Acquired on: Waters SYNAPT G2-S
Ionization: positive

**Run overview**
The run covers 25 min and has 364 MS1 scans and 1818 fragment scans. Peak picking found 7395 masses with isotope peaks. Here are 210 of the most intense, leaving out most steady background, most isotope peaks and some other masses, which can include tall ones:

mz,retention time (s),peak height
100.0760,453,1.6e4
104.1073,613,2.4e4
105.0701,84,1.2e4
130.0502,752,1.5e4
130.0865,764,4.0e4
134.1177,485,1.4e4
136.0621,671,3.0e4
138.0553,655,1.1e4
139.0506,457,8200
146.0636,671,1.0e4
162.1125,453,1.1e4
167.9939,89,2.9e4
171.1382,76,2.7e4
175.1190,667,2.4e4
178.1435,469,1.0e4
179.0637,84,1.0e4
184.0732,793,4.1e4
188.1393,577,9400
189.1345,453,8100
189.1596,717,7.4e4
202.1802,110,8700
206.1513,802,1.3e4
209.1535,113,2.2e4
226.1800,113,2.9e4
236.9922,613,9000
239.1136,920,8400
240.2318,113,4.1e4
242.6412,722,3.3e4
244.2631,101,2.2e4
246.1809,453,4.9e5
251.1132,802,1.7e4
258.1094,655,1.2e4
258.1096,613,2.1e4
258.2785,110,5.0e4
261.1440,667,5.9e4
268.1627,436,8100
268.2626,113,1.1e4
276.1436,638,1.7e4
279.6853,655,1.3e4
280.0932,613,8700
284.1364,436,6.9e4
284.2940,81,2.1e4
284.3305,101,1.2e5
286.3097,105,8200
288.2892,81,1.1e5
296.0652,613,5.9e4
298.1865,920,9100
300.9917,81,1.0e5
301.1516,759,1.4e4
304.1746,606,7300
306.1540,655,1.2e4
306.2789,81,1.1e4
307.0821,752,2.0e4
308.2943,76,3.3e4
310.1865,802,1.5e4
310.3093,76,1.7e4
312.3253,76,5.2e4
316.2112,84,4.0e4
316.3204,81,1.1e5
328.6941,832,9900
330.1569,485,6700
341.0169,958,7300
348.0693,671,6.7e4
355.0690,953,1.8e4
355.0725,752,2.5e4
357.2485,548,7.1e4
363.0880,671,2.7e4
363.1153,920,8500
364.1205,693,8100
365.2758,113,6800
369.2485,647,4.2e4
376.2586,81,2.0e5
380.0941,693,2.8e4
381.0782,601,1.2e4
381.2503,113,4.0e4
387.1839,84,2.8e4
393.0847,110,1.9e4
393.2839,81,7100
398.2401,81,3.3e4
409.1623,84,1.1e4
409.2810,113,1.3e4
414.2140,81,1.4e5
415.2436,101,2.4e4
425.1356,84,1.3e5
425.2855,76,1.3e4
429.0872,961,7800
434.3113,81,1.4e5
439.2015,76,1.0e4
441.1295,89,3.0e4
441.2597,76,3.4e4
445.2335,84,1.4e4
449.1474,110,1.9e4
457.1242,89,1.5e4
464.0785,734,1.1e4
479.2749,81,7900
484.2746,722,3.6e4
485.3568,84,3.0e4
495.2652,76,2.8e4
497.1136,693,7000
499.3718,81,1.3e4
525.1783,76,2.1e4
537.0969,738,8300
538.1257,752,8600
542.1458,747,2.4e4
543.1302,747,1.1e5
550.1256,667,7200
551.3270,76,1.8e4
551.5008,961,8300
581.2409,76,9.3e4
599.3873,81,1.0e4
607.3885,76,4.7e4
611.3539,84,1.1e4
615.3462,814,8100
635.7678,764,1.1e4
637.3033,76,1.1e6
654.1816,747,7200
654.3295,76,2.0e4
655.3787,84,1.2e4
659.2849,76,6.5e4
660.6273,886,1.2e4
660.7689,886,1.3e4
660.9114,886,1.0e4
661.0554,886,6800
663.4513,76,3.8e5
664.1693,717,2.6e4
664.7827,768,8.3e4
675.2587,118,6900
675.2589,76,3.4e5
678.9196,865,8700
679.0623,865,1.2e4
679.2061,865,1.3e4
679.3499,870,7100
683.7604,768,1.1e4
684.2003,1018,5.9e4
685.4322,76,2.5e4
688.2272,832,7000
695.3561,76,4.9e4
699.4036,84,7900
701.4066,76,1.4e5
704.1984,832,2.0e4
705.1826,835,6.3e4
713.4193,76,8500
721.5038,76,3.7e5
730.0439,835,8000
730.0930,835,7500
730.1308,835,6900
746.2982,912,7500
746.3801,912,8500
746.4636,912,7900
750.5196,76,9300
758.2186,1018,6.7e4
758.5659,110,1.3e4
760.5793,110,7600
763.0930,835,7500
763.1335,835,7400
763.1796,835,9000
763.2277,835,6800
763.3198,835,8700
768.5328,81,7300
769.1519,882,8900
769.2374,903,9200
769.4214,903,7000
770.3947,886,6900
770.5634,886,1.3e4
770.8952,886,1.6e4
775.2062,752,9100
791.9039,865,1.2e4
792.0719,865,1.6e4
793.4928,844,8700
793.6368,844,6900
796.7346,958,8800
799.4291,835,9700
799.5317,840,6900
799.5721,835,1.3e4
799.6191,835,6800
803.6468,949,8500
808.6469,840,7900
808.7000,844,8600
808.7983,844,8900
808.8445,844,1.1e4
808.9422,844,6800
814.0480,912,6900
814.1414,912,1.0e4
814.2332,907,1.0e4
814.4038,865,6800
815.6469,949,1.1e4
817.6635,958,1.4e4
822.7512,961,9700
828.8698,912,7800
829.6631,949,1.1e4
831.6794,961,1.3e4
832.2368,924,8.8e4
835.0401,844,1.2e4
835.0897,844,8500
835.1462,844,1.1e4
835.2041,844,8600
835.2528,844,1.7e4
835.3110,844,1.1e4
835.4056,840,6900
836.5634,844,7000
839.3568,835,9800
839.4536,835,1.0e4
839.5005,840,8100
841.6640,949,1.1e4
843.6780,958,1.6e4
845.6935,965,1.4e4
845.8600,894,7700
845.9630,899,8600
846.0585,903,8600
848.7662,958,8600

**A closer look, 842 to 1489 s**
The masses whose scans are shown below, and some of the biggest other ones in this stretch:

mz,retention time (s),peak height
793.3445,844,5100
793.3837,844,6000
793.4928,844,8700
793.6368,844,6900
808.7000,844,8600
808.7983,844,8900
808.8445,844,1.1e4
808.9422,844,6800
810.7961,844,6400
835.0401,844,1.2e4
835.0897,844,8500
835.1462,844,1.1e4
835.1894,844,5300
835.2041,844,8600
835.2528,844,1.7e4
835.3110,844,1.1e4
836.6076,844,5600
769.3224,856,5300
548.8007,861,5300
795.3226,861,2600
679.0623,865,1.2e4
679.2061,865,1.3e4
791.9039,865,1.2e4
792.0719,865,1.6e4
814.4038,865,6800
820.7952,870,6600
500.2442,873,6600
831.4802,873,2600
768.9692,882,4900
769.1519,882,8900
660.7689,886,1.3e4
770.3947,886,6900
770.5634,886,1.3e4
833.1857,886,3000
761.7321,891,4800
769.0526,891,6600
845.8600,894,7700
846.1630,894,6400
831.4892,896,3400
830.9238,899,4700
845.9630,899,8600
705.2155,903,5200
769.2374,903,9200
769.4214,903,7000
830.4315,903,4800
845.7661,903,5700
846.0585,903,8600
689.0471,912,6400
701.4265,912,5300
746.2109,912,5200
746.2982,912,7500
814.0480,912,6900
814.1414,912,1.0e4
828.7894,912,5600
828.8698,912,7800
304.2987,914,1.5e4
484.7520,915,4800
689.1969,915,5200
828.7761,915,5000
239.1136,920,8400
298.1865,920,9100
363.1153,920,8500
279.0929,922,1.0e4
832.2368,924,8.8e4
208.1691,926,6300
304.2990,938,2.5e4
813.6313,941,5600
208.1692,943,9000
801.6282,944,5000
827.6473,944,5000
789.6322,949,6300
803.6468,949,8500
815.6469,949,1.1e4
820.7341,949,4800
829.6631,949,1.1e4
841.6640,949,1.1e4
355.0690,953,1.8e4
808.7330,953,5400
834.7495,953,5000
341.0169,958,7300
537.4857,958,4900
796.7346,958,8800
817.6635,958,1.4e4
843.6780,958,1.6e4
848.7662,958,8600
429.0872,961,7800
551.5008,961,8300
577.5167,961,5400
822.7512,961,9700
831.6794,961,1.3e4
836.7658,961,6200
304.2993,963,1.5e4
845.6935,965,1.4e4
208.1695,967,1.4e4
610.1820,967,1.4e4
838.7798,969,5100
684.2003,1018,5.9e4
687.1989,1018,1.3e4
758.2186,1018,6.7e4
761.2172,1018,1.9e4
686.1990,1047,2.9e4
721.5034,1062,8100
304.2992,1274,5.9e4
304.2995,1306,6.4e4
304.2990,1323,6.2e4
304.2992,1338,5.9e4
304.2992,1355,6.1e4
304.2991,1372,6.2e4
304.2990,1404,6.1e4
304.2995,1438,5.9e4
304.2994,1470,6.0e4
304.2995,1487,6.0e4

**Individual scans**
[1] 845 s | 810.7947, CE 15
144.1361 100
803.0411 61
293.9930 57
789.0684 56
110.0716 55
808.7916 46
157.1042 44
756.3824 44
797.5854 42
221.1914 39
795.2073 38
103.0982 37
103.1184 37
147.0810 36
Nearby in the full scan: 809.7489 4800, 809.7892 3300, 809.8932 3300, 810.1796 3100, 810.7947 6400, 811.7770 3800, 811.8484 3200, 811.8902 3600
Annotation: Low-mass fragments fit 110.0716 C5H8N3+. Commonly read as 110.0716 (histidine immonium), though other structures fit. The spectrum may be mixed.

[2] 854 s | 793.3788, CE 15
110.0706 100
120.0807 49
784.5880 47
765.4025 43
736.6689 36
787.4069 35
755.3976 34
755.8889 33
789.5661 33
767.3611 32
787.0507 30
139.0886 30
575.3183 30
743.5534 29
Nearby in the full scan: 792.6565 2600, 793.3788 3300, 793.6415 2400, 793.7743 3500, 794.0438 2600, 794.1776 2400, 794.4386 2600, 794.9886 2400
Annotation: Low-mass fragments fit 120.0807 C8H10N+. Commonly read as 120.0807 (phenylalanine immonium), though other structures fit. The spectrum may be mixed.

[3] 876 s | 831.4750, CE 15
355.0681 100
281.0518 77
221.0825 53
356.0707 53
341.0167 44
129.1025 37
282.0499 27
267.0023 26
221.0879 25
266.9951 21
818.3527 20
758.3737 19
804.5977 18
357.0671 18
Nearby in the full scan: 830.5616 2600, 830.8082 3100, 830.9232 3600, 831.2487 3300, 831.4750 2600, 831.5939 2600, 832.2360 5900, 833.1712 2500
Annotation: Low-mass fragments fit 129.1025 C6H13N2O+. The spectrum may be mixed.

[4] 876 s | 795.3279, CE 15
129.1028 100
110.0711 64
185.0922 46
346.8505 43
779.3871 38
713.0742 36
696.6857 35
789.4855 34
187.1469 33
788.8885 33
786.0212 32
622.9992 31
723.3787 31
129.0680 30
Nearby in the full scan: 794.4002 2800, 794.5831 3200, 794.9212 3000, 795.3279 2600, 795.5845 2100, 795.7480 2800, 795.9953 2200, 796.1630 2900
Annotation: Low-mass fragments fit 110.0711 C5H8N3+. Commonly read as 110.0711 (histidine immonium), though other structures fit. The spectrum may be mixed.

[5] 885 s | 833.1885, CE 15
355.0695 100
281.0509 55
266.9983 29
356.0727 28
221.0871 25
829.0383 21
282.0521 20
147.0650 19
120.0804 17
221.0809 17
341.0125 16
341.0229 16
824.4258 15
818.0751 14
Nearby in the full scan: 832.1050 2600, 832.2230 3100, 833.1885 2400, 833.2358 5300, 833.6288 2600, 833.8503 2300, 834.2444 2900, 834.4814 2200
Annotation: Low-mass fragments fit 147.0650 C6H11O4+, 120.0804 C8H10N+. Commonly read as 120.0804 (phenylalanine immonium), though other structures fit. The spectrum may be mixed.

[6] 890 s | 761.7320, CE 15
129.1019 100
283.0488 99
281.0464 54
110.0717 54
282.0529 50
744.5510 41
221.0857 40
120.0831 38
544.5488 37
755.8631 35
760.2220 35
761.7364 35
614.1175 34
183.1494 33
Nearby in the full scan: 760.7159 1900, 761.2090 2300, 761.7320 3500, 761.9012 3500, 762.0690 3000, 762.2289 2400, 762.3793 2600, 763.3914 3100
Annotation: Low-mass fragments fit 129.1019 C6H13N2O+. The spectrum may be mixed.

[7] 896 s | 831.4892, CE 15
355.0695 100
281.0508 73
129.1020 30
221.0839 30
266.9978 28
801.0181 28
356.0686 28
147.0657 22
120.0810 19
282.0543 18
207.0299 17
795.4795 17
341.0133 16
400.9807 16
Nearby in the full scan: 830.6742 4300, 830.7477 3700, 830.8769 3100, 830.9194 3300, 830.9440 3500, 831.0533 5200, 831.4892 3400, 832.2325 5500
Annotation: Low-mass fragments fit 129.1020 C6H13N2O+, 120.0810 C8H10N+. Commonly read as 120.0810 (phenylalanine immonium), though other structures fit. The spectrum may be mixed.

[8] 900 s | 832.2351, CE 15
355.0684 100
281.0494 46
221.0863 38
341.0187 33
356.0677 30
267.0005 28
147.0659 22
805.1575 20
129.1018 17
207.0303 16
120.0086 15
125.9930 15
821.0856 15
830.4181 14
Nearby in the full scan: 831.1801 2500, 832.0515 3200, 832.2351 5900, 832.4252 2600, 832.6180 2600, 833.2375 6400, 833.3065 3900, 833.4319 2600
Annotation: Low-mass fragments fit 147.0659 C7H7N4+, 129.1018 C6H13N2O+. The spectrum may be mixed.

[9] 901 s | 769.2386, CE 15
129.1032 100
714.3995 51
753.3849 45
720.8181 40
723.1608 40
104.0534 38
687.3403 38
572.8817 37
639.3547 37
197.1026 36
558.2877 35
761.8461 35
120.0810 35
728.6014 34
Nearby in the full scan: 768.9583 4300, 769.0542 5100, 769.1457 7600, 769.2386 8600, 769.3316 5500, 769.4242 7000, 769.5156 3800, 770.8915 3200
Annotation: Low-mass fragments fit 120.0810 C8H10N+. Commonly read as 120.0810 (phenylalanine immonium), though other structures fit. The spectrum may be mixed.

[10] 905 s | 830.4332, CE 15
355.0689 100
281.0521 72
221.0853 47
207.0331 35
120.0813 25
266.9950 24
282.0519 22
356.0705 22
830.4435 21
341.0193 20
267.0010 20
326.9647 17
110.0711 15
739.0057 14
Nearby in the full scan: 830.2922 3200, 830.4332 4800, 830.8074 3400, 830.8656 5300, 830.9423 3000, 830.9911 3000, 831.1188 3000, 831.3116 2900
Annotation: Low-mass fragments fit 110.0711 C5H8N3+. The spectrum may be mixed.

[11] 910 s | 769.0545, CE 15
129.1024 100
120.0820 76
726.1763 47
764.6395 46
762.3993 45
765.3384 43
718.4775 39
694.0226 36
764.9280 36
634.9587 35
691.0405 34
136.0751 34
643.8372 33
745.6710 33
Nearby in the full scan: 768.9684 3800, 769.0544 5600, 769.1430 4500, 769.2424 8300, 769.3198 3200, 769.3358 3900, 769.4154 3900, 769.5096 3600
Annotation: Neutral losses: C2H5NO2 to 694.0226. Low-mass fragments fit 136.0751 C8H10NO+, 129.1024 C6H13N2O+. Commonly read as 136.0751 (tyrosine immonium), though other structures fit. The spectrum may be mixed.

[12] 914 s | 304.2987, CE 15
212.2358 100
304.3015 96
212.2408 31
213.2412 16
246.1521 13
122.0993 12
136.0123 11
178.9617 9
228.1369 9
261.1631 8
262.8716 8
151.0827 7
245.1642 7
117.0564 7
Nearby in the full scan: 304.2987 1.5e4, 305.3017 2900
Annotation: Best ion formula, uncertain: C21H38N+. A better scan would help confirm this.

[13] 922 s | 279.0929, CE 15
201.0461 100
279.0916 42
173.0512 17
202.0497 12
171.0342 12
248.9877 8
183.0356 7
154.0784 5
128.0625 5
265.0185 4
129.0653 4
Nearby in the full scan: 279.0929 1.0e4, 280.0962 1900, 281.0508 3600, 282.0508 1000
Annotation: [M+H]+ of C18H15OP; best candidate, uncertain: Triphenylphosphine oxide, O=P(c1ccccc1)(c1ccccc1)c1ccccc1. A better scan would help confirm this. (p = 0.54).
Candidates for C18H15OP [M+H]+, with the chance of each: Triphenylphosphine oxide, O=P(c1ccccc1)(c1ccccc1)c1ccccc1, p=0.54; something else, p=0.46
Peak assignments: m/z 201.0461 C12H10OP+; m/z 279.0916 C18H16OP+ precursor

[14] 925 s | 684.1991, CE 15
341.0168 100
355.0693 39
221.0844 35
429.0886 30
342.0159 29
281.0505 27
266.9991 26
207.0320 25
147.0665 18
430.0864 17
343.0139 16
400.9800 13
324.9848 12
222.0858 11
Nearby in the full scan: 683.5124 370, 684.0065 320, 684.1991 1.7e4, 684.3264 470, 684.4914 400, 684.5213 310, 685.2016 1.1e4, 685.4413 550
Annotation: Low-mass fragments fit 147.0665 C7H7N4+.

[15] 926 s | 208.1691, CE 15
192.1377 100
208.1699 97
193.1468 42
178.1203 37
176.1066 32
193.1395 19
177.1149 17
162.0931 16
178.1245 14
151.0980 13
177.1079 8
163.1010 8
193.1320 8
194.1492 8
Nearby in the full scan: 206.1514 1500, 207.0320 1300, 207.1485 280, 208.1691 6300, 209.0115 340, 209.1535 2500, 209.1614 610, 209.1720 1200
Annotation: Best ion formula, uncertain: C13H22NO+. A better scan would help confirm this. (p = 0.89).
Peak assignments: m/z 151.0980 C9H13NO+•; m/z 192.1377 C12H18NO+; m/z 193.1468 C12H19NO+•; m/z 208.1699 C13H22NO+ precursor

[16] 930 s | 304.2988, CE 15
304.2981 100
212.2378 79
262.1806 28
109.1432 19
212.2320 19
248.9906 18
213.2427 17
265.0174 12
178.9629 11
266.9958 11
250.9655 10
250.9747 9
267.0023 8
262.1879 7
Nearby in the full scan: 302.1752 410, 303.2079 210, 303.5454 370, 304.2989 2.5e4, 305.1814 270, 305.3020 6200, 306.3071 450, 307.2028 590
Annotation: Ion formula C21H38N+; adduct and structure open. A better scan would help confirm this.

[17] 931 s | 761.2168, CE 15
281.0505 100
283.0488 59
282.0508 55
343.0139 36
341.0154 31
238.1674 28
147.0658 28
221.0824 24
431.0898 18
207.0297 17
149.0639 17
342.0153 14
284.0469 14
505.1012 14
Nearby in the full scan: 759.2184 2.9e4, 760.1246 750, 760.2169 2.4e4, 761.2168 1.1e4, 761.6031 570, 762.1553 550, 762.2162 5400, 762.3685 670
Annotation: Likely siloxane background ion. A better scan would help confirm this. (p = 0.93)

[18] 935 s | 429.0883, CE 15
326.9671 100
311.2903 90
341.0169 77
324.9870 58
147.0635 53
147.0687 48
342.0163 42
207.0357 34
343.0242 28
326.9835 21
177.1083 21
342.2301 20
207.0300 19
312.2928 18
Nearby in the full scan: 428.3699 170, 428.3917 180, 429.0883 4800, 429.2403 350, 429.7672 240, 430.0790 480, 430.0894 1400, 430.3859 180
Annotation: Likely siloxane background ion. A better scan would help confirm this. (p = 0.93)

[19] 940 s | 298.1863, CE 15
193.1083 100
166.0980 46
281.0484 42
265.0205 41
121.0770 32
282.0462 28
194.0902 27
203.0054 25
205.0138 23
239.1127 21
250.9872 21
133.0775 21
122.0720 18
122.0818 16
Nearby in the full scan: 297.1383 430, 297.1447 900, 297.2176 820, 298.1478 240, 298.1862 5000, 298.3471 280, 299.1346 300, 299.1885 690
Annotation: Best ion formula, uncertain: C13H24N5O3+. A better scan would help confirm this. Some main peaks are unassigned, so the spectrum may be mixed.

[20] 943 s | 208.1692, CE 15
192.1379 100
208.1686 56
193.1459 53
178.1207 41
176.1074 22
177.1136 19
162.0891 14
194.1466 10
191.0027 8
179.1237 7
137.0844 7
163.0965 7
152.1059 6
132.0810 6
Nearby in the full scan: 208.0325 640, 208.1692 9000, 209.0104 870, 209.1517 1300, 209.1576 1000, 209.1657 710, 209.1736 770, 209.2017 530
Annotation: Best ion formula, uncertain: C13H22NO+. A better scan would help confirm this. (p = 0.80).
Peak assignments: m/z 152.1059 C9H14NO+; m/z 192.1379 C12H18NO+; m/z 193.1459 C12H19NO+•; m/z 208.1686 C13H22NO+ precursor

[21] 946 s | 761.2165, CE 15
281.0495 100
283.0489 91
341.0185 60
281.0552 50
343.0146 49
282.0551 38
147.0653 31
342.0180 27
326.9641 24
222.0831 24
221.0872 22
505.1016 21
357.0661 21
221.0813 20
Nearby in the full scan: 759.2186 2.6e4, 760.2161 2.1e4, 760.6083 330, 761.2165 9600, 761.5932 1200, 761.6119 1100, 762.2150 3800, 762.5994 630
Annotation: Likely siloxane background ion. A better scan would help confirm this. (p = 0.93)

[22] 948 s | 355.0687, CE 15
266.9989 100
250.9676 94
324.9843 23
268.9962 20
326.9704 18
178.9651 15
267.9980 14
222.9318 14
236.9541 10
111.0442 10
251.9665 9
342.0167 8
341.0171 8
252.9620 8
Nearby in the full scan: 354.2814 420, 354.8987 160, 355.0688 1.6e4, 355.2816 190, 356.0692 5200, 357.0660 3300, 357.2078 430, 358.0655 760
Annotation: Low-mass fragments fit 111.0442 C6H7O2+.

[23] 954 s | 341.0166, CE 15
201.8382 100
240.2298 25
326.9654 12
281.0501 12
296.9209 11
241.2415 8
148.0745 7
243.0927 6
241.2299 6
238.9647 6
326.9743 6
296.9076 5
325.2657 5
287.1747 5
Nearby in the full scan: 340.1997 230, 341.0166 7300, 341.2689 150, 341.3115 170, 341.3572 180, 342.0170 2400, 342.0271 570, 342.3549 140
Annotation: Likely inorganic or metal-containing ion. A better scan would help confirm this. (p = 0.78)

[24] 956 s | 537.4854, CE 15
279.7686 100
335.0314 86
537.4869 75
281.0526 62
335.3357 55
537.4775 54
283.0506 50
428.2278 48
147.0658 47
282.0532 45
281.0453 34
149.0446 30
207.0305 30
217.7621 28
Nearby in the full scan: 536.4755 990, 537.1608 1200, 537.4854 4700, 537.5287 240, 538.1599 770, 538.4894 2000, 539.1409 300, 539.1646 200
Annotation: Low-mass fragments fit 149.0446 C5H9O5+.

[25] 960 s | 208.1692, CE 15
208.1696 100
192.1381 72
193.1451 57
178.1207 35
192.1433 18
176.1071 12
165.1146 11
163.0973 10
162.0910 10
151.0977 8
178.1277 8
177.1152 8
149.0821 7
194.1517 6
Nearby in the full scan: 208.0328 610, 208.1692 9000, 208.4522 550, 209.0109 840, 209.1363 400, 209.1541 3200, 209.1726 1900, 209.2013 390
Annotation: Likely formula C13H21NO ([M+H]+, ion C13H22NO+). A better scan would help confirm this. (p = 0.78).
Peak assignments: m/z 165.1146 C10H15NO+•; m/z 192.1381 C12H18NO+; m/z 193.1451 C12H19NO+•; m/z 208.1696 C13H22NO+ precursor

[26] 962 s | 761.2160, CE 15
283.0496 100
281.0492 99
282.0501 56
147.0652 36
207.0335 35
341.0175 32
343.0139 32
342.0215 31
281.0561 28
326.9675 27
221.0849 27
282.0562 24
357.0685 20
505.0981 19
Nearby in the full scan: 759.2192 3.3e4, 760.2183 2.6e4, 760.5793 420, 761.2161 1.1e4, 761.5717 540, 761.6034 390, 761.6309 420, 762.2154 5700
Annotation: Likely siloxane background ion. A better scan would help confirm this. (p = 0.93)

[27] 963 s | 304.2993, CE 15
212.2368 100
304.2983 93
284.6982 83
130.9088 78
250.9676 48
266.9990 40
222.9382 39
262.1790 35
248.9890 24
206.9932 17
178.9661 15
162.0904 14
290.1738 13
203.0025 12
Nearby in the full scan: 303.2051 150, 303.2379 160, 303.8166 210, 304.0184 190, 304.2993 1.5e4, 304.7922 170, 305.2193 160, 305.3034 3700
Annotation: Tentatively Benzododecinium, CCCCCCCCCCCC[N+](C)(C)Cc1ccccc1 or a related isomer (C21H38N, [M]+). Some main peaks are unassigned, so the spectrum may be mixed.

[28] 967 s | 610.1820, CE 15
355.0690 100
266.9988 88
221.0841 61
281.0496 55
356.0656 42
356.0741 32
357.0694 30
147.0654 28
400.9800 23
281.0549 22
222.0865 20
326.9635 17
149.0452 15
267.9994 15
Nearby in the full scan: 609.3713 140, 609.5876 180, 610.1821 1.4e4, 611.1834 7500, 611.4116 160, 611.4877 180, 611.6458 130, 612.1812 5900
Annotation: Low-mass fragments fit 149.0452 C6H5N4O+, 147.0654 C6H11O4+.

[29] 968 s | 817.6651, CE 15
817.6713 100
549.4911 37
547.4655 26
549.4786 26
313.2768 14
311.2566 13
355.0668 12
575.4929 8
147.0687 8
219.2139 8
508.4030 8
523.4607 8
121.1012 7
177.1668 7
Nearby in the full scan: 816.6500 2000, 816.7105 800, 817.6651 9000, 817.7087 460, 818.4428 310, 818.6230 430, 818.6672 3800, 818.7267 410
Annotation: Best ion formula, uncertain: C49H94KO6+. Another ion of the same compound would help confirm this.

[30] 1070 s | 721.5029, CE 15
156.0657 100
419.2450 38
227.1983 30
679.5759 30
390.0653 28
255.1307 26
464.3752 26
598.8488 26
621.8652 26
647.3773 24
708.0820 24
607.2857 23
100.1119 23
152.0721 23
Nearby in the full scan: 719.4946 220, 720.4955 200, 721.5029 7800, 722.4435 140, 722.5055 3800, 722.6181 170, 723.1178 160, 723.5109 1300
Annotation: Low-mass fragments fit 156.0657 C7H10NO3+, 100.1119 C6H14N+.

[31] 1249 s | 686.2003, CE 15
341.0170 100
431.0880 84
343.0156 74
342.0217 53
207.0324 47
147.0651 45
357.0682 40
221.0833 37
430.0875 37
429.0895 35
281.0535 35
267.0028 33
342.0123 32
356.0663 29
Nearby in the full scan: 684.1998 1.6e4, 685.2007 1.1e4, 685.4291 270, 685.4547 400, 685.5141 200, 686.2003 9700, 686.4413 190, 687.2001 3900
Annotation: Low-mass fragments fit 147.0651 C6H11O4+.

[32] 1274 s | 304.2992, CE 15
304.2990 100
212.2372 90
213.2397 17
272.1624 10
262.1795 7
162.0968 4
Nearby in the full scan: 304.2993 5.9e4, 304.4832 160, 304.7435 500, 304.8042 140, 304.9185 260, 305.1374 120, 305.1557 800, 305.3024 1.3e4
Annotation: [M]+ of C21H38N: Benzododecinium, CCCCCCCCCCCC[N+](C)(C)Cc1ccccc1, or an isomer much like it. (p = 0.95).
Peak assignments: m/z 212.2372 C14H30N+; m/z 304.2990 C21H38N+ precursor

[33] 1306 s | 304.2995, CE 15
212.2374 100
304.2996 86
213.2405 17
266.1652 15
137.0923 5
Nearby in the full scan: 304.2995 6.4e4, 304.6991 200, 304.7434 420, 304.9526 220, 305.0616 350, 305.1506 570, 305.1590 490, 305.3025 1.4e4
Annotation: [M]+ of C21H38N: Benzododecinium, CCCCCCCCCCCC[N+](C)(C)Cc1ccccc1, or an isomer much like it. (p = 0.95).
Peak assignments: m/z 212.2374 C14H30N+; m/z 304.2996 C21H38N+ precursor

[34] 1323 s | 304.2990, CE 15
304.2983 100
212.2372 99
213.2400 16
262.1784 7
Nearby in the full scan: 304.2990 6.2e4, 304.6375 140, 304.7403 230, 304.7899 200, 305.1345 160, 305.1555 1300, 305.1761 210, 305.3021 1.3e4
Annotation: [M]+ of C21H38N: Benzododecinium, CCCCCCCCCCCC[N+](C)(C)Cc1ccccc1, or an isomer much like it. (p = 0.95). Likely class: Benzene and substituted derivatives.
Peak assignments: m/z 212.2372 C14H30N+; m/z 304.2983 C21H38N+ precursor

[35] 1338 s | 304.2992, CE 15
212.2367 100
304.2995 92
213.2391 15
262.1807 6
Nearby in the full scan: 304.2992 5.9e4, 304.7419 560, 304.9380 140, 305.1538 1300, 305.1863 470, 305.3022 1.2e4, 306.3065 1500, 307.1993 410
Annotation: [M]+ of C21H38N: Benzododecinium, CCCCCCCCCCCC[N+](C)(C)Cc1ccccc1, or an isomer much like it. (p = 0.94). Likely class: Benzene and substituted derivatives.
Peak assignments: m/z 212.2367 C14H30N+; m/z 304.2995 C21H38N+ precursor

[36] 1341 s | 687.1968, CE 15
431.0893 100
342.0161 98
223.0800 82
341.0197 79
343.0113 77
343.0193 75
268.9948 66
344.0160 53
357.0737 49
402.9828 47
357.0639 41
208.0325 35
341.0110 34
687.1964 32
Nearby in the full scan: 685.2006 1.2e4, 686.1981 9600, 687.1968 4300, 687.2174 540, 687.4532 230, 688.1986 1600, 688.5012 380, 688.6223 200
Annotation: Level 4: C26H29F3N8O11 | [M+H]+.
Peak assignments: m/z 208.0325 C6H5F3N3O2+; m/z 687.1964 C26H30F3N8O11+ precursor

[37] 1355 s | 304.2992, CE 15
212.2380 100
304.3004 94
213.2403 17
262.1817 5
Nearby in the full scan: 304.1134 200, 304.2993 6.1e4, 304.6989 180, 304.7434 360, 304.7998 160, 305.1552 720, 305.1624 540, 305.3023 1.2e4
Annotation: [M]+ of C21H38N: Benzododecinium, CCCCCCCCCCCC[N+](C)(C)Cc1ccccc1, or an isomer much like it. (p = 0.95).
Peak assignments: m/z 212.2380 C14H30N+; m/z 304.3004 C21H38N+ precursor

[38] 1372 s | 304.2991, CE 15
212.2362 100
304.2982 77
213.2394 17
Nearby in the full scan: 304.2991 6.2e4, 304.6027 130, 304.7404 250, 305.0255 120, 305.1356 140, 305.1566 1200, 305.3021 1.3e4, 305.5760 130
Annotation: [M]+ of C21H38N: Benzododecinium, CCCCCCCCCCCC[N+](C)(C)Cc1ccccc1, or an isomer much like it. (p = 0.95). Likely class: Benzene and substituted derivatives.
Peak assignments: m/z 212.2362 C14H30N+; m/z 304.2982 C21H38N+ precursor

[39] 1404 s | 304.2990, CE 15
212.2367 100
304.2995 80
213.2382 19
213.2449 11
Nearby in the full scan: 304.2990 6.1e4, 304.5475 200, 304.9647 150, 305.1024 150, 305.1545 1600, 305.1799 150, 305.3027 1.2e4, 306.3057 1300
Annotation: [M]+ of C21H38N: Benzododecinium, CCCCCCCCCCCC[N+](C)(C)Cc1ccccc1, or an isomer much like it. (p = 0.94).
Peak assignments: m/z 212.2367 C14H30N+; m/z 304.2995 C21H38N+ precursor

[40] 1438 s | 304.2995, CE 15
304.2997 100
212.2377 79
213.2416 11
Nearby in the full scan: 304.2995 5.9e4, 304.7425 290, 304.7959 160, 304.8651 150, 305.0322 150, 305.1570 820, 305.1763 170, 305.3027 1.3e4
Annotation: [M]+ of C21H38N: Benzododecinium, CCCCCCCCCCCC[N+](C)(C)Cc1ccccc1, or an isomer much like it. (p = 0.94).
Peak assignments: m/z 212.2377 C14H30N+; m/z 304.2997 C21H38N+ precursor

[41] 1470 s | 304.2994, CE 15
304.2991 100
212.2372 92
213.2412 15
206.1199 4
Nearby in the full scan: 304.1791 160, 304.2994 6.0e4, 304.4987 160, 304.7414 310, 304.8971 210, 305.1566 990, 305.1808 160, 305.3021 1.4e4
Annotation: [M]+ of C21H38N: Benzododecinium, CCCCCCCCCCCC[N+](C)(C)Cc1ccccc1, or an isomer much like it. (p = 0.94).
Peak assignments: m/z 212.2372 C14H30N+; m/z 304.2991 C21H38N+ precursor

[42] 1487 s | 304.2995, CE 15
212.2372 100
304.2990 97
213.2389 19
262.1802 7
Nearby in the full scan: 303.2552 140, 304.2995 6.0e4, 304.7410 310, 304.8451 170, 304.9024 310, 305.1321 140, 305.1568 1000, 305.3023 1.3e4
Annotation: [M]+ of C21H38N: Benzododecinium, CCCCCCCCCCCC[N+](C)(C)Cc1ccccc1, or an isomer much like it. (p = 0.95). Likely class: Benzene and substituted derivatives.
Peak assignments: m/z 212.2372 C14H30N+; m/z 304.2990 C21H38N+ precursor

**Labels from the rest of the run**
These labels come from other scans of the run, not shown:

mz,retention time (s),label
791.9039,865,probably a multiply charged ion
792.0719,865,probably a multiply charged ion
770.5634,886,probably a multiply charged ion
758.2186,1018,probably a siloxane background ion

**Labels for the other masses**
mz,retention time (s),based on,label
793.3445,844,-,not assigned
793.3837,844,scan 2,not assigned
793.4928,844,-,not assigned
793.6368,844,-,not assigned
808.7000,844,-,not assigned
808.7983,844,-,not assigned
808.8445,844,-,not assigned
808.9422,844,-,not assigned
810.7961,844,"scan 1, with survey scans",probably an isotope peak of 808.7983
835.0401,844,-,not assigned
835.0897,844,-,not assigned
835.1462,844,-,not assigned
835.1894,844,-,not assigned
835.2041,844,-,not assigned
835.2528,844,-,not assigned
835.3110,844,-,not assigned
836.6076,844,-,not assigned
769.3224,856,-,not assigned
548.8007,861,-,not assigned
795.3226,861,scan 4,not assigned
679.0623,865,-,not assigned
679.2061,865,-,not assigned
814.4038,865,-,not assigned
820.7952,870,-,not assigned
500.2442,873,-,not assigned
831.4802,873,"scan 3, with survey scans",probably an isotope peak of 830.9656
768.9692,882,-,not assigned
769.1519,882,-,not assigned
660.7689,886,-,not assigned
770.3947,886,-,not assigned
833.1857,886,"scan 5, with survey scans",probably an isotope peak of 832.5204
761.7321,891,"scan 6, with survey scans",probably an isotope peak of 761.3880
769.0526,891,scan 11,not assigned
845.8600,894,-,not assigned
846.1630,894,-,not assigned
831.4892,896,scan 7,not assigned
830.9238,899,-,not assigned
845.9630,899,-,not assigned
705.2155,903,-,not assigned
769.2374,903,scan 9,not assigned
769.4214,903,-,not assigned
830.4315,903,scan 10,not assigned
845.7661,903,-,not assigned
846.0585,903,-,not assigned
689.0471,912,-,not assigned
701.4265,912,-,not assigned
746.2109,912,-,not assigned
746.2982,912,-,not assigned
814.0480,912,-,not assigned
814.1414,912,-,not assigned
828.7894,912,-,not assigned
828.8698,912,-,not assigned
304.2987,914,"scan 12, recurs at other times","tentatively C21H38N+ (perhaps background, or a peak's tail)"
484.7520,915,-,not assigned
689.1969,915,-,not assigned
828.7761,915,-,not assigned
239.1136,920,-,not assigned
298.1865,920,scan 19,tentatively C13H24N5O3+ (the spectrum may be mixed)
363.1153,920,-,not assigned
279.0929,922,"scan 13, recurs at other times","tentatively Triphenylphosphine oxide, C18H15OP [M+H]+, usually a lab contaminant (perhaps background, or a peak's tail)"
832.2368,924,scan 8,not assigned
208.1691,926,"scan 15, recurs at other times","tentatively C13H22NO+ (perhaps background, or a peak's tail)"
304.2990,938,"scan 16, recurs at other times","probably C21H38N+ (perhaps background, or a peak's tail)"
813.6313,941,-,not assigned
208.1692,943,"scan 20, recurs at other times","tentatively C13H22NO+ (perhaps background, or a peak's tail)"
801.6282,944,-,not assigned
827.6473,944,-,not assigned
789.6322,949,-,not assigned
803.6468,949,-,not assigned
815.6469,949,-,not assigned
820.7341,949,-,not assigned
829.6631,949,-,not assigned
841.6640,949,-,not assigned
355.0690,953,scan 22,not assigned
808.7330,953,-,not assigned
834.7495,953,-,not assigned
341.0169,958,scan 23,probably an inorganic or metal-containing ion
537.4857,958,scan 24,not assigned
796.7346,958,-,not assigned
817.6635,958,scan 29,tentatively C49H94KO6+
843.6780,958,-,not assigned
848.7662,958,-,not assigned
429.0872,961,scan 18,probably a siloxane background ion
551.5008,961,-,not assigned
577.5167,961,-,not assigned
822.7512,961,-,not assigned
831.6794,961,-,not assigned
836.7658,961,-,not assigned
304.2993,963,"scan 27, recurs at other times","tentatively Benzododecinium or an isomer, C21H38N [M]+ (the spectrum may be mixed), usually a lab contaminant (perhaps background, or a peak's tail)"
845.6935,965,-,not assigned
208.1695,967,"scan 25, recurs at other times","probably C13H21NO [M+H]+ (perhaps background, or a peak's tail)"
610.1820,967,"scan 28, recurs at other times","not assigned (perhaps background, or a peak's tail)"
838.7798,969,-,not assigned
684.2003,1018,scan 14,not assigned
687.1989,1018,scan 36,probably C26H29F3N8O11 [M+H]+
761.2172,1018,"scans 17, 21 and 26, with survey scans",probably an isotope peak of 758.2186
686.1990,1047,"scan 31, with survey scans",probably an isotope peak of 684.2003
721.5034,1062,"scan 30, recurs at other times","not assigned (perhaps background, or a peak's tail)"
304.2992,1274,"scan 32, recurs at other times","Benzododecinium or an isomer, C21H38N [M]+, usually a lab contaminant (perhaps background, or a peak's tail)"
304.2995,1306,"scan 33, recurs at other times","Benzododecinium or an isomer, C21H38N [M]+, usually a lab contaminant (perhaps background, or a peak's tail)"
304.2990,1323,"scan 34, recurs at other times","Benzododecinium or an isomer, C21H38N [M]+, usually a lab contaminant (perhaps background, or a peak's tail)"
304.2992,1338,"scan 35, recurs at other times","Benzododecinium or an isomer, C21H38N [M]+, usually a lab contaminant (perhaps background, or a peak's tail)"
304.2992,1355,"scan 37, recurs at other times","Benzododecinium or an isomer, C21H38N [M]+, usually a lab contaminant (perhaps background, or a peak's tail)"
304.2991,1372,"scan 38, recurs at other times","Benzododecinium or an isomer, C21H38N [M]+, usually a lab contaminant (perhaps background, or a peak's tail)"
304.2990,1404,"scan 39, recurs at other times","Benzododecinium or an isomer, C21H38N [M]+, usually a lab contaminant (perhaps background, or a peak's tail)"
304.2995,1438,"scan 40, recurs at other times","Benzododecinium or an isomer, C21H38N [M]+, usually a lab contaminant (perhaps background, or a peak's tail)"
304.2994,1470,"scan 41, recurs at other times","Benzododecinium or an isomer, C21H38N [M]+, usually a lab contaminant (perhaps background, or a peak's tail)"
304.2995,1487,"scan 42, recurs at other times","Benzododecinium or an isomer, C21H38N [M]+, usually a lab contaminant (perhaps background, or a peak's tail)"